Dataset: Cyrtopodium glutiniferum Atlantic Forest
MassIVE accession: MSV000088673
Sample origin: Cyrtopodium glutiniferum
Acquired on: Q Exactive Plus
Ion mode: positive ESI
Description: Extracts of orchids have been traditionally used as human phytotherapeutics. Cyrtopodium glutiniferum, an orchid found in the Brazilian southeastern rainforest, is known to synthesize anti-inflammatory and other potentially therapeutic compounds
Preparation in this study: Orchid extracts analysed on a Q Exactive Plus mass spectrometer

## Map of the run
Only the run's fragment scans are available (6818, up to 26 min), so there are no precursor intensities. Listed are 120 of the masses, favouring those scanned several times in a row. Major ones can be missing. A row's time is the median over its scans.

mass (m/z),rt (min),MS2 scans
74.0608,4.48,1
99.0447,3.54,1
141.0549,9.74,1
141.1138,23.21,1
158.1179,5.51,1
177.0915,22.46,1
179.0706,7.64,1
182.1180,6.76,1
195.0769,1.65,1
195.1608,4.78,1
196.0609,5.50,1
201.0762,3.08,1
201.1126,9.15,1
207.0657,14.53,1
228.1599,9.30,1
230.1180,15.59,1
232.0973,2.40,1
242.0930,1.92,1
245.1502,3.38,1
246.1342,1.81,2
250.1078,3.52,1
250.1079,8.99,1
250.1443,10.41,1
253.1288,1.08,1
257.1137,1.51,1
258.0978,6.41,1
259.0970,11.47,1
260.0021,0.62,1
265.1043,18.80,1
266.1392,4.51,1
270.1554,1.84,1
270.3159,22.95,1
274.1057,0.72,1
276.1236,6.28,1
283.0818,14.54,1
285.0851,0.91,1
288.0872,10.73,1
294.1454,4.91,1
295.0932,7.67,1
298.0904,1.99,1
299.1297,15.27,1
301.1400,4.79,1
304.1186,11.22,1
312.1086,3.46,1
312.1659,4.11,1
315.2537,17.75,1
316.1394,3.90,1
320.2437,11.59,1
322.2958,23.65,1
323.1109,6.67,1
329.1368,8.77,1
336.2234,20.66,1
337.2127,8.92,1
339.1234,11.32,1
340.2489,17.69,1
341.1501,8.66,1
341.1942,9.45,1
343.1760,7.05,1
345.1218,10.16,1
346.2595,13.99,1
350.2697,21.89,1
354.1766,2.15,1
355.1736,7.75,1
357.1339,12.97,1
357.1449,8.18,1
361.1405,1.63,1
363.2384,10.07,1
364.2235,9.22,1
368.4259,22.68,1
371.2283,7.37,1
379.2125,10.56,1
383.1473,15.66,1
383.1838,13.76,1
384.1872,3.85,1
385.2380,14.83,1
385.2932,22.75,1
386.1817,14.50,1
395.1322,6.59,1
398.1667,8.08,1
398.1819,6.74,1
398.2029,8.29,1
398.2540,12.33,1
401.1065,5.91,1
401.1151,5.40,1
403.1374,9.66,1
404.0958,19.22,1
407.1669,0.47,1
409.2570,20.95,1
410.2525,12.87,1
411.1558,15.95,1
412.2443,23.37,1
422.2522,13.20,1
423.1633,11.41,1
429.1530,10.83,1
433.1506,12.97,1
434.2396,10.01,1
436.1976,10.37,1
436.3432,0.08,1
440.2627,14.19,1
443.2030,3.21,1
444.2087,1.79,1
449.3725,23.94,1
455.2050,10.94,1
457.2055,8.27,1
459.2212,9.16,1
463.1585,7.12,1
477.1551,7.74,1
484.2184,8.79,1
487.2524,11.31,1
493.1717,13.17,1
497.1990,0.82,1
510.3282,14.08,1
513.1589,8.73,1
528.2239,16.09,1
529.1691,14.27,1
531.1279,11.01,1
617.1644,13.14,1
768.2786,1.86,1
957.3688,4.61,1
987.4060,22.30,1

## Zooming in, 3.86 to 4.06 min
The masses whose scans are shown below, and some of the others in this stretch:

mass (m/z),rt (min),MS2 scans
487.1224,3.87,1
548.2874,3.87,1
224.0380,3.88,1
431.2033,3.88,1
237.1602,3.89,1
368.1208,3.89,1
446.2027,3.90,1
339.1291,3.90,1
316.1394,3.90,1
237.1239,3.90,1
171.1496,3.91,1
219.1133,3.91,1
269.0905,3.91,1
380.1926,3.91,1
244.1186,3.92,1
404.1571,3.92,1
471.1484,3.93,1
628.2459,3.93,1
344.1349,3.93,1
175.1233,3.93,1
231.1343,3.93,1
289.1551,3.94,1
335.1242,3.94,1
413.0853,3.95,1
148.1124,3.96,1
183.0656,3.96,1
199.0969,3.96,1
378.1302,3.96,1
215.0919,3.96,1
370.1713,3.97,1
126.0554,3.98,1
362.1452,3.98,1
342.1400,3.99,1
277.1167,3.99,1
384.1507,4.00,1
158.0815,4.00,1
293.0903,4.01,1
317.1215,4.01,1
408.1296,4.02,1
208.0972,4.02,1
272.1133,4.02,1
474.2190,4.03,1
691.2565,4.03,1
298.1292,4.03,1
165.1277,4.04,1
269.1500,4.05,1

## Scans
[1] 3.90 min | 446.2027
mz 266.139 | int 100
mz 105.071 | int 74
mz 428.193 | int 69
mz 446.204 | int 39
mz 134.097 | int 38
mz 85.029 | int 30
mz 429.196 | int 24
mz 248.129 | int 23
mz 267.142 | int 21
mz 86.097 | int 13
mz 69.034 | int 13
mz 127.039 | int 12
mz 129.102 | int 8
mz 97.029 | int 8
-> The ion is C20H32NO10+. Confidence 0.99.
Annotated peaks: 446.204 C20H32NO10+ (precursor); 428.193 C20H30NO9+ loss of H2O; 266.139 C14H20NO4+; 248.129 C14H18NO3+; 134.097 C9H12N+; 127.039 C6H7O3+; 105.071 C8H9+; 97.029 C5H5O2+; 86.097 C5H12N+; 85.029 C4H5O2+; 69.034 C4H5O+

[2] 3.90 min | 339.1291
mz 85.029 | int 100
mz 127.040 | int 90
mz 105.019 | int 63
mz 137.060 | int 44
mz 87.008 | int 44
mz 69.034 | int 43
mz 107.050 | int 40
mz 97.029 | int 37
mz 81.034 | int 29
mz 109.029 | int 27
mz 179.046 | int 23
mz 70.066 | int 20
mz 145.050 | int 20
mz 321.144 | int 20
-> Small ions: 127.040 C6H7O3+, 109.029 C6H5O2+, 107.050 C7H7O+, 105.019 C3H5O4+, 97.029 C5H5O2+, 87.008 C3H3O3+, 85.029 C4H5O2+, 81.034 C5H5O+, 70.066 C4H8N+. No confident formula. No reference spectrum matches.

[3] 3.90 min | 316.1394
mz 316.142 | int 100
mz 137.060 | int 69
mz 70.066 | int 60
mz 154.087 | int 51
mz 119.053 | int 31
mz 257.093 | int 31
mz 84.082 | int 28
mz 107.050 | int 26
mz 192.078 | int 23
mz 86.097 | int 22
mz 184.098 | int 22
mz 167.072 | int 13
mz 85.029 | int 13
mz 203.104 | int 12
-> Best ion formula, uncertain: C14H22NO7+. Confidence 0.54.
Annotated peaks: 316.142 C14H22NO7+ (precursor); 184.098 C9H14NO3+; 167.072 C9H11O3+; 154.087 C8H12NO2+; 137.060 C8H9O2+; 107.050 C7H7O+; 86.097 C5H12N+; 85.029 C4H5O2+; 84.082 C5H10N+; 70.066 C4H8N+

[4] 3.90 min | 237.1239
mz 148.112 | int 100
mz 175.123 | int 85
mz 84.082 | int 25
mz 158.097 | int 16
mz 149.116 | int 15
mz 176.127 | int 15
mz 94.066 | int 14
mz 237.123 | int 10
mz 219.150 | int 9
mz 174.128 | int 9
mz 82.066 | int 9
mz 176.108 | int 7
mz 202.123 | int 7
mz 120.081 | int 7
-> The ion is C12H17N2O3+. Confidence 1.00.
Chance of each structure for C12H18N2O4 [M+H-H2O]+: pyrraline, NC(CCCCn1c(C=O)ccc1CO)C(=O)O 25%; other 75%
Annotated peaks: 237.123 C12H17N2O3+ (precursor); 176.108 C11H14NO+ loss of CH3NO2; 175.123 C11H15N2+ loss of CH2O3; 158.097 C11H12N+ loss of CH5NO3; 148.112 C10H14N+ loss of C2H3NO3; 120.081 C8H10N+; 94.066 C6H8N+; 84.082 C5H10N+; 82.066 C5H8N+

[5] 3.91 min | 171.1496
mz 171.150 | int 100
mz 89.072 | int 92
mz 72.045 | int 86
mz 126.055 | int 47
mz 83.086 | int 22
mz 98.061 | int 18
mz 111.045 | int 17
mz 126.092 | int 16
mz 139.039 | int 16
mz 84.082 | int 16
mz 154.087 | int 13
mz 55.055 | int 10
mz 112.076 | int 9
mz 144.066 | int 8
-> C9H19N2O+; most likely C9H18N2O as [M+H]+. No structure assigned. Confidence 0.92.
Chance of each structure for C9H18N2O [M+H]+: 3-Cyclohexyl-1,1-dimethylurea, CN(C)C(=O)NC1CCCCC1 19%; other 81%
Annotated peaks: 171.150 C9H19N2O+ (precursor); 126.092 C7H12NO+ loss of C2H7N; 112.076 C6H10NO+ loss of C3H9N; 98.061 C5H8NO+ loss of C4H11N; 89.072 C3H9N2O+ loss of C6H10; 84.082 C5H10N+ loss of C4H9NO; 83.086 C6H11+ loss of C3H8N2O; 72.045 C3H6NO+ loss of C6H13N; 55.055 C4H7+

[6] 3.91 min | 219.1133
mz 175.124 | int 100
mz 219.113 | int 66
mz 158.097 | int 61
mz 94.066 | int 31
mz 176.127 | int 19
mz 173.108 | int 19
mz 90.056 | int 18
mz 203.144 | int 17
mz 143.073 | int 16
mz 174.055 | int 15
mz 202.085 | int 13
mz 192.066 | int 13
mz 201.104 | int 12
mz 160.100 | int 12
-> The ion is C12H15N2O2+. Confidence 0.99.
Annotated peaks: 219.113 C12H15N2O2+ (precursor); 201.104 C12H13N2O+ loss of H2O; 175.124 C11H15N2+ loss of CO2; 174.055 C10H8NO2+ loss of C2H7N; 173.108 C11H13N2+ loss of CH2O2; 160.100 C10H12N2+•; 158.097 C11H12N+ loss of CH3NO2; 143.073 C10H9N+•; 94.066 C6H8N+; 90.056 C3H8NO2+

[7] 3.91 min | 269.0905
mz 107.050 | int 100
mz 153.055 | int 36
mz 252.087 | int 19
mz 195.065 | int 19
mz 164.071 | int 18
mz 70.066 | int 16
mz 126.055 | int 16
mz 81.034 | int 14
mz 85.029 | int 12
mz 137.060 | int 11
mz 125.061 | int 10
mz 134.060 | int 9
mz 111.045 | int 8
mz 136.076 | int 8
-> [M+K]+ of C10H18N2O4; a weak lead is valerylglutamine, CCCCC(=O)NC(CCC(N)=O)C(=O)O or something close to it. Another ion of the same compound would help confirm this. Confidence 0.54.
Annotated peaks: 164.071 C9H10NO2+; 153.055 C8H9O3+; 137.060 C8H9O2+; 136.076 C8H10NO+; 134.060 C8H8NO+; 126.055 C6H8NO2+; 125.061 C7H9O2+; 111.045 C6H7O2+; 107.050 C7H7O+; 85.029 C4H5O2+; 81.034 C5H5O+; 70.066 C4H8N+

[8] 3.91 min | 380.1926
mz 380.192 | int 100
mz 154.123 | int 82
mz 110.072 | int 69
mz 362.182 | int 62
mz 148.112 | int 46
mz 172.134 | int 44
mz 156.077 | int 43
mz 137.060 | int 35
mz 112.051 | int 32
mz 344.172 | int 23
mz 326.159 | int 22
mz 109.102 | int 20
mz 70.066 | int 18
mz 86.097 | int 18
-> Best ion formula, uncertain: C16H30NO9+. Confidence 0.65.
Annotated peaks: 380.192 C16H30NO9+ (precursor); 362.182 C16H28NO8+ loss of H2O; 344.172 C16H26NO7+ loss of 2 H2O; 172.134 C9H18NO2+; 154.123 C9H16NO+; 148.112 C10H14N+; 137.060 C8H9O2+; 109.102 C8H13+; 86.097 C5H12N+; 70.066 C4H8N+

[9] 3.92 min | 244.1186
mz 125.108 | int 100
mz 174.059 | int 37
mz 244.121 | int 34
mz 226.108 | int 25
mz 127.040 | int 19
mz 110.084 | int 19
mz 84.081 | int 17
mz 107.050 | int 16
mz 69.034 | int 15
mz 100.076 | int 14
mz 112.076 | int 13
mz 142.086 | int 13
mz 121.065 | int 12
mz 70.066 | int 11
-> Neutral losses: H2O to 226.108, C5H8O4 to 112.076. Small ions: 127.040 C6H7O3+, 125.108 C7H13N2+, 121.065 C8H9O+, 112.076 C6H10NO+, 107.050 C7H7O+, 100.076 C5H10NO+, 84.081 C5H10N+, 70.066 C4H8N+. No confident formula. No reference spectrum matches.

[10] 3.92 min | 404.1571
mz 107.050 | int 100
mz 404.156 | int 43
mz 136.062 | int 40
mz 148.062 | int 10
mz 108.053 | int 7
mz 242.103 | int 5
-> [M+H]+ of C18H21N5O6; a weak lead is OCC1OC(n2cnc3c(NCc4ccc(O)cc4)ncnc32)C(O)C(O)C1O or something close to it. Confidence 0.52.
Chance of each structure for C18H21N5O6 [M+H]+: OCC1OC(n2cnc3c(NCc4ccc(O)cc4)ncnc32)C(O)C(O)C1O 35%; OCC1OC(n2cnc3ncnc(NCc4ccc(O)cc4)c32)C(O)C(O)C1O 5%; other 60%
Annotated peaks: 404.156 C18H22N5O6+ (precursor); 242.103 C11H16NO5+; 107.050 C7H7O+

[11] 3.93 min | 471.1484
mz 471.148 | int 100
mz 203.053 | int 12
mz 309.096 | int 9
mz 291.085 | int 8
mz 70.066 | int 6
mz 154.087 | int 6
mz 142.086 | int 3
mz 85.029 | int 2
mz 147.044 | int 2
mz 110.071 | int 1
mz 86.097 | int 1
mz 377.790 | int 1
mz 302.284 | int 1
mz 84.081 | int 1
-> Neutral losses: C6H10O5 to 309.096, C6H12O6 to 291.085. Small ions: 86.097 C5H12N+, 85.029 C4H5O2+, 84.081 C5H10N+, 70.066 C4H8N+. No confident formula. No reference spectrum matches.

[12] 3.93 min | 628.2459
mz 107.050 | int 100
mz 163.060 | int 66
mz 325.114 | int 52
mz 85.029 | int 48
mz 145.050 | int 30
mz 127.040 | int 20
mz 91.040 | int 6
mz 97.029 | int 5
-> C25H42NO17+; most likely C25H38O17 as [M+NH4]+. No structure assigned. Confidence 1.00.
Annotated peaks: 325.114 C12H21O10+; 163.060 C6H11O5+; 145.050 C6H9O4+; 127.040 C6H7O3+; 107.050 C7H7O+; 97.029 C5H5O2+; 91.040 C3H7O3+; 85.029 C4H5O2+

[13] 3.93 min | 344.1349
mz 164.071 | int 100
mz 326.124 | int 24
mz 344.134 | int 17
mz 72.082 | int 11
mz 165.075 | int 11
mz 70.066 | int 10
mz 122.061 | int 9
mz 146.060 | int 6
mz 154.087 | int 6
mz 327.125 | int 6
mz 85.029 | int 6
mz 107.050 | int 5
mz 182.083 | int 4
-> C15H22NO8+; most likely C15H21NO8 as [M+H]+. No structure assigned. Confidence 0.94.
Annotated peaks: 344.134 C15H22NO8+ (precursor); 182.083 C9H12NO3+; 164.071 C9H10NO2+; 154.087 C8H12NO2+; 146.060 C9H8NO+; 122.061 C7H8NO+; 107.050 C7H7O+; 85.029 C4H5O2+; 72.082 C4H10N+; 70.066 C4H8N+

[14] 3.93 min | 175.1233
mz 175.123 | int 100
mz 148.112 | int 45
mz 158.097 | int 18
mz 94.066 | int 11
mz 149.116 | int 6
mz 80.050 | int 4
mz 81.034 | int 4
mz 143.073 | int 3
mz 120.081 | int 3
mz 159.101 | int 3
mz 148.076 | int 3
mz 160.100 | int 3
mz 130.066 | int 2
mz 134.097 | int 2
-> The ion is C11H15N2+. May be an in-source fragment. Confidence 0.97.
Annotated peaks: 175.123 C11H15N2+ (precursor); 158.097 C11H12N+ loss of NH3; 148.112 C10H14N+ loss of HCN; 134.097 C9H12N+ loss of C2H3N; 130.066 C9H8N+ loss of C2H7N; 120.081 C8H10N+ loss of C3H5N; 94.066 C6H8N+ loss of C5H7N; 80.050 C5H6N+ loss of C6H9N

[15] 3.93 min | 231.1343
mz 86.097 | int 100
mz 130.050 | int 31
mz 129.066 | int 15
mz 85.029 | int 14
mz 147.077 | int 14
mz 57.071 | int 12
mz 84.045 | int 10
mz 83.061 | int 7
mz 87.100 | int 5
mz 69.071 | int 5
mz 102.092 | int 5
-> Elutes with scan 7, and the two masses fit one molecule, C10H18N2O4, as [M+K]+ there and [M+H]+ here. [M+H]+ of C10H18N2O4; a weak lead is valerylglutamine, CCCCC(=O)NC(CCC(N)=O)C(=O)O or something close to it. Confidence 0.60.
Chance of each structure for C10H18N2O4 [M+H]+: valerylglutamine, CCCCC(=O)NC(CCC(N)=O)C(=O)O 8%; isovalerylglutamine, CC(C)CC(=O)NC(CCC(N)=O)C(=O)O 4%; other 88%
Annotated peaks: 147.077 C5H11N2O3+ loss of C5H8O; 130.050 C5H8NO3+; 129.066 C5H9N2O2+; 102.092 C5H12NO+; 86.097 C5H12N+; 85.029 C4H5O2+; 84.045 C4H6NO+; 83.061 C4H7N2+; 69.071 C5H9+; 57.071 C4H9+

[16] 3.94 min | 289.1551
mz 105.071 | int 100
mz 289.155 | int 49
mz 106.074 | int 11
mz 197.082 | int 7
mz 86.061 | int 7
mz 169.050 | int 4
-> The ion is C16H21N2O3+. Confidence 0.99.
Annotated peaks: 289.155 C16H21N2O3+ (precursor); 105.071 C8H9+; 86.061 C4H8NO+

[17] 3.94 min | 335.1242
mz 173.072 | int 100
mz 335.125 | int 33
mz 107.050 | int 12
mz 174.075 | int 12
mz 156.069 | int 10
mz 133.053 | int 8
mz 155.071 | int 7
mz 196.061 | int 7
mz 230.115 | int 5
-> C16H19N2O6+; most likely C16H18N2O6 as [M+H]+. No structure assigned. Confidence 0.87.
Chance of each structure for C16H18N2O6 [M+H]+: OCC1OC(ON=Cc2ccnc3ccccc23)C(O)C(O)C1O 27%; OCC1OC(ON=Cc2ccc3ccccc3n2)C(O)C(O)C1O 5%; other 68%
Annotated peaks: 335.125 C16H19N2O6+ (precursor); 196.061 C9H10NO4+; 173.072 C10H9N2O+; 156.069 C10H8N2+•; 155.071 C8H11O3+; 107.050 C7H7O+

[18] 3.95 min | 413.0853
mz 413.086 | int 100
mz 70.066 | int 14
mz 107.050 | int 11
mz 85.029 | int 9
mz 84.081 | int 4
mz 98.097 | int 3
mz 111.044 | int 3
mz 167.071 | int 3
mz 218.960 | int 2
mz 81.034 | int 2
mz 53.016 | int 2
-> Small ions: 107.050 C7H7O+, 98.097 C6H12N+, 85.029 C4H5O2+, 84.081 C5H10N+, 70.066 C4H8N+. No confident formula. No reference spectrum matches.

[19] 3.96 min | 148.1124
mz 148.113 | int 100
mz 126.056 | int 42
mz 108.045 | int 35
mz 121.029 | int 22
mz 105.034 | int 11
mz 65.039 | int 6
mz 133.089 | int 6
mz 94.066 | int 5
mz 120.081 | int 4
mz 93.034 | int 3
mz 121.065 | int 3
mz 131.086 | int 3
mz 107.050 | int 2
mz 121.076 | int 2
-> Best ion formula, uncertain: C10H14N+. May be an in-source fragment. Much of the strong signal is not assigned to this ion.

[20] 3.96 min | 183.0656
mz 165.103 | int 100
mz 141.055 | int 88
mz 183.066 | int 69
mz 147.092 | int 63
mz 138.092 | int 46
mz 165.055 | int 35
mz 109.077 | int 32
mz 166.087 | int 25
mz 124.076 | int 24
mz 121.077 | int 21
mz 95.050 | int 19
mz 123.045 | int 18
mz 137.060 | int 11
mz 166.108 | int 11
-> C9H11O4+; most likely C9H10O4 as [M+H]+. No structure assigned. Much of the strong signal is not assigned to this ion.

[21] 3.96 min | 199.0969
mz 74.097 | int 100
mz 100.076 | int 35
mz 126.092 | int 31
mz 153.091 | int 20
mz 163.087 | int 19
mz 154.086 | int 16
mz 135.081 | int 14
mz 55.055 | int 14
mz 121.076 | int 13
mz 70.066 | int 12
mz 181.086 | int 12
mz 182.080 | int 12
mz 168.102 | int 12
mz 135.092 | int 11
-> Neutral losses: H2O to 181.086, CH2O2 to 153.091, CH2O2 + H2O to 135.081. Small ions: 126.092 C7H12NO+, 121.076 C7H9N2+, 70.066 C4H8N+. No confident formula. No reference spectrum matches.

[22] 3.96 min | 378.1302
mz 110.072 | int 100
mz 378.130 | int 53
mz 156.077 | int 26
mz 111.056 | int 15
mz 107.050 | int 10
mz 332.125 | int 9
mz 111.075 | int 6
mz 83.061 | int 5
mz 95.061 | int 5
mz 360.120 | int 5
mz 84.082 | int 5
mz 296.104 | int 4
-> C17H20N3O7+; most likely C17H19N3O7 as [M+H]+. No structure assigned. Confidence 1.00.
Chance of each structure for C17H19N3O7 [M+H]+: O=C(CC(O)(Cc1ccc(O)cc1)C(=O)O)NC(Cc1cnc[nH]1)C(=O)O (in silico) 6%; O=C(O)CC(O)(Cc1ccc(O)cc1)C(=O)NC(Cc1cnc[nH]1)C(=O)O (in silico) 4%; other 90%
Annotated peaks: 378.130 C17H20N3O7+ (precursor); 332.125 C16H18N3O5+ loss of CH2O2; 156.077 C6H10N3O2+; 111.056 C5H7N2O+; 110.072 C5H8N3+; 107.050 C7H7O+; 95.061 C5H7N2+; 84.082 C5H10N+; 83.061 C4H7N2+

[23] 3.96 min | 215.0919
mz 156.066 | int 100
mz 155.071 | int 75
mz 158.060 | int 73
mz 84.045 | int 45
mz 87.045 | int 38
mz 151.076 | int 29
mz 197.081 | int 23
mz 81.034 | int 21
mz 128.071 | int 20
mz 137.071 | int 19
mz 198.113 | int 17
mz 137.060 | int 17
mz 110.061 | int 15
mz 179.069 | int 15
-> Best ion formula, uncertain: C10H15O5+. Much of the strong signal is not assigned to this ion.

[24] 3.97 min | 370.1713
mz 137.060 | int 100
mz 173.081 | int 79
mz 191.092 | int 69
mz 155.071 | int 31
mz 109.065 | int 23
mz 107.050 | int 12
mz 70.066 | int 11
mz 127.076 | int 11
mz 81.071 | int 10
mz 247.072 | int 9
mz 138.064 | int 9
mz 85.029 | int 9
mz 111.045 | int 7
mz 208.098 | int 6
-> C14H28NO10+; most likely C14H24O10 as [M+NH4]+. No structure assigned. Confidence 0.99.
Annotated peaks: 208.098 C11H14NO3+; 191.092 C8H15O5+; 173.081 C8H13O4+; 155.071 C8H11O3+; 137.060 C8H9O2+; 127.076 C7H11O2+; 111.045 C6H7O2+; 109.065 C7H9O+; 107.050 C7H7O+; 85.029 C4H5O2+; 81.071 C6H9+

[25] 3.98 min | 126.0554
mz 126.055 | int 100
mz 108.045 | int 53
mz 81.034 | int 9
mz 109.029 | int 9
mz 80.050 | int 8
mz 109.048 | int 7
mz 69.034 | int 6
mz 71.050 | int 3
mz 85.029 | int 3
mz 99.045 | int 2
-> The ion is C6H8NO2+. Confidence 1.00.
Annotated peaks: 126.055 C6H8NO2+ (precursor); 109.029 C6H5O2+ loss of NH3; 108.045 C6H6NO+ loss of H2O; 99.045 C5H7O2+ loss of HCN; 85.029 C4H5O2+ loss of C2H3N; 81.034 C5H5O+ loss of CH3NO; 80.050 C5H6N+ loss of CH2O2; 71.050 C4H7O+ loss of C2HNO; 69.034 C4H5O+ loss of C2H3NO

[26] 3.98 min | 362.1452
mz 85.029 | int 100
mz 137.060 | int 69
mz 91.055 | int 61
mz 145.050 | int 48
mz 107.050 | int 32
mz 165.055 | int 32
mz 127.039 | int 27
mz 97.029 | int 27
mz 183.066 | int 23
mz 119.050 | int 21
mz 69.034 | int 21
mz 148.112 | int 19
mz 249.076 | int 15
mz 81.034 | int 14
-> The ion is C15H24NO9+. Confidence 1.00.
Annotated peaks: 249.076 C13H13O5+; 183.066 C9H11O4+; 165.055 C9H9O3+; 145.050 C6H9O4+; 137.060 C8H9O2+; 127.039 C6H7O3+; 119.050 C8H7O+; 107.050 C7H7O+; 97.029 C5H5O2+; 91.055 C7H7+; 85.029 C4H5O2+; 81.034 C5H5O+; 69.034 C4H5O+

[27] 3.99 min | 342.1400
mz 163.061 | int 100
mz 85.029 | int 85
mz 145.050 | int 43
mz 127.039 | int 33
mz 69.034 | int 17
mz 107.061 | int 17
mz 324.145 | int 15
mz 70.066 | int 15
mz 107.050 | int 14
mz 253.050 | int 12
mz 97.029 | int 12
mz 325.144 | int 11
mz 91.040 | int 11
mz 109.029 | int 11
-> The ion is C12H24NO10+. Confidence 0.99.
Annotated peaks: 163.061 C6H11O5+; 145.050 C6H9O4+; 127.039 C6H7O3+; 109.029 C6H5O2+; 107.050 C7H7O+; 97.029 C5H5O2+; 91.040 C3H7O3+; 85.029 C4H5O2+; 69.034 C4H5O+

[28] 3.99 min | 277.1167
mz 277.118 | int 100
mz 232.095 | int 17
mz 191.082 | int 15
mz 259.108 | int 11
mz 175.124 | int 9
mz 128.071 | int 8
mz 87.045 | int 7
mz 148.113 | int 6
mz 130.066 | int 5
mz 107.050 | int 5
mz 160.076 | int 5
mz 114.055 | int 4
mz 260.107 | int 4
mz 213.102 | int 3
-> Best ion formula, uncertain: C12H18N2NaO4+. Confidence 0.59.
Annotated peaks: 277.118 C12H18N2NaO4+ (precursor); 232.095 C11H15NNaO3+ loss of CH3NO; 191.082 C10H11N2O2+; 175.124 C11H15N2+; 160.076 C10H10NO+; 148.113 C10H14N+; 130.066 C9H8N+; 128.071 C6H10NO2+; 114.055 C5H8NO2+; 107.050 C7H7O+; 87.045 C4H7O2+

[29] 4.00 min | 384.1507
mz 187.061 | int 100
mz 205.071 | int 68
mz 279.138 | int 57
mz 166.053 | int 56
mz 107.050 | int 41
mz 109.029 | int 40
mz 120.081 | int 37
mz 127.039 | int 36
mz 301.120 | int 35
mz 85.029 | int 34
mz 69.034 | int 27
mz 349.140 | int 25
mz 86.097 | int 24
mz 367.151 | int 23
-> The ion is C14H26NO11+. Confidence 0.97.
Annotated peaks: 349.140 C14H23NO9+•; 205.071 C8H13O6+; 187.061 C8H11O5+; 127.039 C6H7O3+; 109.029 C6H5O2+; 107.050 C7H7O+; 85.029 C4H5O2+; 69.034 C4H5O+

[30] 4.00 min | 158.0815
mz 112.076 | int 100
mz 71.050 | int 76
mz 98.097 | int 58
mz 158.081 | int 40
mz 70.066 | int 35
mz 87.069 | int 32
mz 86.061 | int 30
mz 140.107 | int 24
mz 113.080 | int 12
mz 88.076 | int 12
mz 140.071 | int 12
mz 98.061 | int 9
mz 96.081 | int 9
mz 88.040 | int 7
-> C7H12NO3+; most likely C7H11NO3 as [M+H]+. No structure assigned. Confidence 0.78.
Annotated peaks: 158.081 C7H12NO3+ (precursor); 140.071 C7H10NO2+ loss of H2O; 112.076 C6H10NO+ loss of CH2O2; 98.061 C5H8NO+ loss of C2H4O2; 96.081 C6H10N+ loss of CH2O3; 88.076 C4H10NO+ loss of C3H2O2; 88.040 C3H6NO2+ loss of C4H6O; 86.061 C4H8NO+ loss of C3H4O2; 71.050 C4H7O+ loss of C3H5NO2; 70.066 C4H8N+ loss of C3H4O3

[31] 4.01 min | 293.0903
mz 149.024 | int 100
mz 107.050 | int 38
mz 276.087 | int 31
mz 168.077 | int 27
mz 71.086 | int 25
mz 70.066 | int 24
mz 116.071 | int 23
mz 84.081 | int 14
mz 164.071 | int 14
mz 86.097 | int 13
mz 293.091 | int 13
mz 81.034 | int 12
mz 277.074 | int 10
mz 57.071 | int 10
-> Best ion formula, uncertain: C12H18KN2O4+. Another ion of the same compound would help confirm this. Confidence 0.54.
Annotated peaks: 293.091 C12H18KN2O4+ (precursor); 164.071 C9H10NO2+; 149.024 C8H5O3+; 116.071 C5H10NO2+; 107.050 C7H7O+; 86.097 C5H12N+; 84.081 C5H10N+; 81.034 C5H5O+; 71.086 C5H11+; 70.066 C4H8N+; 57.071 C4H9+

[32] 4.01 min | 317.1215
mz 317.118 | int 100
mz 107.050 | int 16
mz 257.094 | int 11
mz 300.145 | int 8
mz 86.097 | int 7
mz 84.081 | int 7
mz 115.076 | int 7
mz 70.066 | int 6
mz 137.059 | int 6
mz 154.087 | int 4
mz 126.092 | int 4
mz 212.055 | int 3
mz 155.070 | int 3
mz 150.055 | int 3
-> Neutral losses: C6H10O5 to 155.070, C6H12O6 to 137.059. Small ions: 126.092 C7H12NO+, 115.076 C6H11O2+, 107.050 C7H7O+, 86.097 C5H12N+, 84.081 C5H10N+, 70.066 C4H8N+. No confident formula. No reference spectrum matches.

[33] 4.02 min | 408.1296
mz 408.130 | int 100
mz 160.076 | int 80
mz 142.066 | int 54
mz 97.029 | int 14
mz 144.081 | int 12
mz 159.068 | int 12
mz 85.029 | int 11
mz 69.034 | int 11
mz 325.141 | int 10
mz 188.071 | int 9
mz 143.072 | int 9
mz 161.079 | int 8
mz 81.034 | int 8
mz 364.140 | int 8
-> The ion is C19H22NO9+. Confidence 0.91.
Annotated peaks: 408.130 C19H22NO9+ (precursor); 364.140 C18H22NO7+ loss of CO2; 188.071 C11H10NO2+; 160.076 C10H10NO+; 159.068 C10H9NO+•; 144.081 C10H10N+; 142.066 C10H8N+; 97.029 C5H5O2+; 85.029 C4H5O2+; 81.034 C5H5O+; 69.034 C4H5O+

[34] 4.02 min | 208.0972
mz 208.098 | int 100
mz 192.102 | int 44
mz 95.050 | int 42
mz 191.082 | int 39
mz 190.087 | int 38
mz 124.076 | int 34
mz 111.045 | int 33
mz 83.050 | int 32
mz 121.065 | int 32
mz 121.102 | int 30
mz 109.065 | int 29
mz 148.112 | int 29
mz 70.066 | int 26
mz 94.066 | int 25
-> The ion is C11H14NO3+. Confidence 1.00.
Annotated peaks: 208.098 C11H14NO3+ (precursor); 190.087 C11H12NO2+ loss of H2O; 124.076 C7H10NO+ loss of C4H4O2; 121.102 C9H13+ loss of C2HNO3; 121.065 C8H9O+ loss of C3H5NO2; 111.045 C6H7O2+ loss of C5H7NO; 109.065 C7H9O+ loss of C4H5NO2; 95.050 C6H7O+; 94.066 C6H8N+; 83.050 C5H7O+; 70.066 C4H8N+

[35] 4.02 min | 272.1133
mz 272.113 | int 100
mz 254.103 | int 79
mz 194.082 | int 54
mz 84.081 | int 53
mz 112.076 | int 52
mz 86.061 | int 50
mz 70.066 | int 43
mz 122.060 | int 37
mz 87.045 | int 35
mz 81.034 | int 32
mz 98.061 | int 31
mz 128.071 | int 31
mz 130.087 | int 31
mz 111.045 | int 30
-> The ion is C12H18NO6+. May be an in-source fragment. Confidence 0.98.
Annotated peaks: 272.113 C12H18NO6+ (precursor); 254.103 C12H16NO5+ loss of H2O; 194.082 C10H12NO3+ loss of C2H6O3; 130.087 C6H12NO2+; 128.071 C6H10NO2+; 122.060 C7H8NO+; 112.076 C6H10NO+; 111.045 C6H7O2+; 98.061 C5H8NO+; 87.045 C4H7O2+; 86.061 C4H8NO+; 84.081 C5H10N+; 81.034 C5H5O+; 70.066 C4H8N+

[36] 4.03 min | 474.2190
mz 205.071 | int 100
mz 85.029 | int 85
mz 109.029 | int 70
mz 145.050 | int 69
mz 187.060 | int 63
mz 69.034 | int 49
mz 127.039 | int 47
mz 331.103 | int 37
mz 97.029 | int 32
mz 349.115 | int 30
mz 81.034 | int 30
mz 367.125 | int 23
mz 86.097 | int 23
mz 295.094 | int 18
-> The ion is C18H36NO13+. Confidence 0.97. Class: Organooxygen compounds.
Annotated peaks: 205.071 C8H13O6+; 187.060 C8H11O5+; 145.050 C6H9O4+; 127.039 C6H7O3+; 109.029 C6H5O2+; 97.029 C5H5O2+; 85.029 C4H5O2+; 81.034 C5H5O+; 69.034 C4H5O+

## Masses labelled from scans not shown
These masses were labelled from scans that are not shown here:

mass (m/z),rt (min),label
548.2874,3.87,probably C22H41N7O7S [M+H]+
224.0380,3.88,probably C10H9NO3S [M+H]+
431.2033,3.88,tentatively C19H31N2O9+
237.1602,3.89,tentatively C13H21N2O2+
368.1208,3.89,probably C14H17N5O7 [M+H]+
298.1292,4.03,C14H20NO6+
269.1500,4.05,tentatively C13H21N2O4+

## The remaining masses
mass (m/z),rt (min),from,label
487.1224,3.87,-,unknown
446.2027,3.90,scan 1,C20H32NO10+
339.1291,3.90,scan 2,unknown
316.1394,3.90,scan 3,tentatively C14H22NO7+
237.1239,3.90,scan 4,C12H17N2O3+
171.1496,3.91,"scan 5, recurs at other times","probably C9H18N2O [M+H]+ (perhaps background, or a peak's tail)"
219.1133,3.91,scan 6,C12H15N2O2+
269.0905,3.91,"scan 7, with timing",probably [M+K]+ of the molecule that gives 231.1343 (tentatively valerylglutamine or an isomer)
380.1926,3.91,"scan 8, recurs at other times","tentatively C16H30NO9+ (perhaps background, or a peak's tail)"
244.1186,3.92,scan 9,unknown
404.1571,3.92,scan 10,"tentatively OCC1OC(n2cnc3c(NCc4ccc(O)cc4)ncnc32)C(O)C(O)C1O or an isomer, C18H21N5O6 [M+H]+"
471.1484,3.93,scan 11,unknown
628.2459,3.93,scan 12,probably C25H38O17 [M+NH4]+
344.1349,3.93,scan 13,probably C15H21NO8 [M+H]+
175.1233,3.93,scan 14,C11H15N2+
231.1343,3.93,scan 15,"tentatively valerylglutamine or an isomer, C10H18N2O4 [M+H]+"
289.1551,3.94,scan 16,C16H21N2O3+
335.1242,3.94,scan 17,probably C16H18N2O6 [M+H]+
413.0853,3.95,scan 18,unknown
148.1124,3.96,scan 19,tentatively C10H14N+ (the spectrum may be mixed)
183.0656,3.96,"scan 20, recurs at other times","probably C9H10O4 [M+H]+ (the spectrum may be mixed) (perhaps background, or a peak's tail)"
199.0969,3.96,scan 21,unknown
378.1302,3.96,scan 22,probably C17H19N3O7 [M+H]+
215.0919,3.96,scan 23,tentatively C10H15O5+ (the spectrum may be mixed)
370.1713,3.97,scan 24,probably C14H24O10 [M+NH4]+
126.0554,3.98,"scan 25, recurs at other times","C6H8NO2+ (perhaps background, or a peak's tail)"
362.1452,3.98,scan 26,C15H24NO9+
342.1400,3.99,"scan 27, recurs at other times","C12H24NO10+ (perhaps background, or a peak's tail)"
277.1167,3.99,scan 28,tentatively C12H18N2NaO4+
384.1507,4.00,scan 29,C14H26NO11+
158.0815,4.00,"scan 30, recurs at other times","probably C7H11NO3 [M+H]+ (perhaps background, or a peak's tail)"
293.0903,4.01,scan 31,tentatively C12H18KN2O4+
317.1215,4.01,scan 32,unknown
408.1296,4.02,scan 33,C19H22NO9+
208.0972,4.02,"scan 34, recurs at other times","C11H14NO3+ (perhaps background, or a peak's tail)"
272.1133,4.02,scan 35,C12H18NO6+
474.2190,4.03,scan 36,C18H36NO13+
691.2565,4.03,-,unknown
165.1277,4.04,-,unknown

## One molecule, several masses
- At 3.93 min, 2 masses probably come from one molecule, tentatively valerylglutamine or an isomer (C10H18N2O4): 231.1343 [M+H]+ and 269.0905 [M+K]+.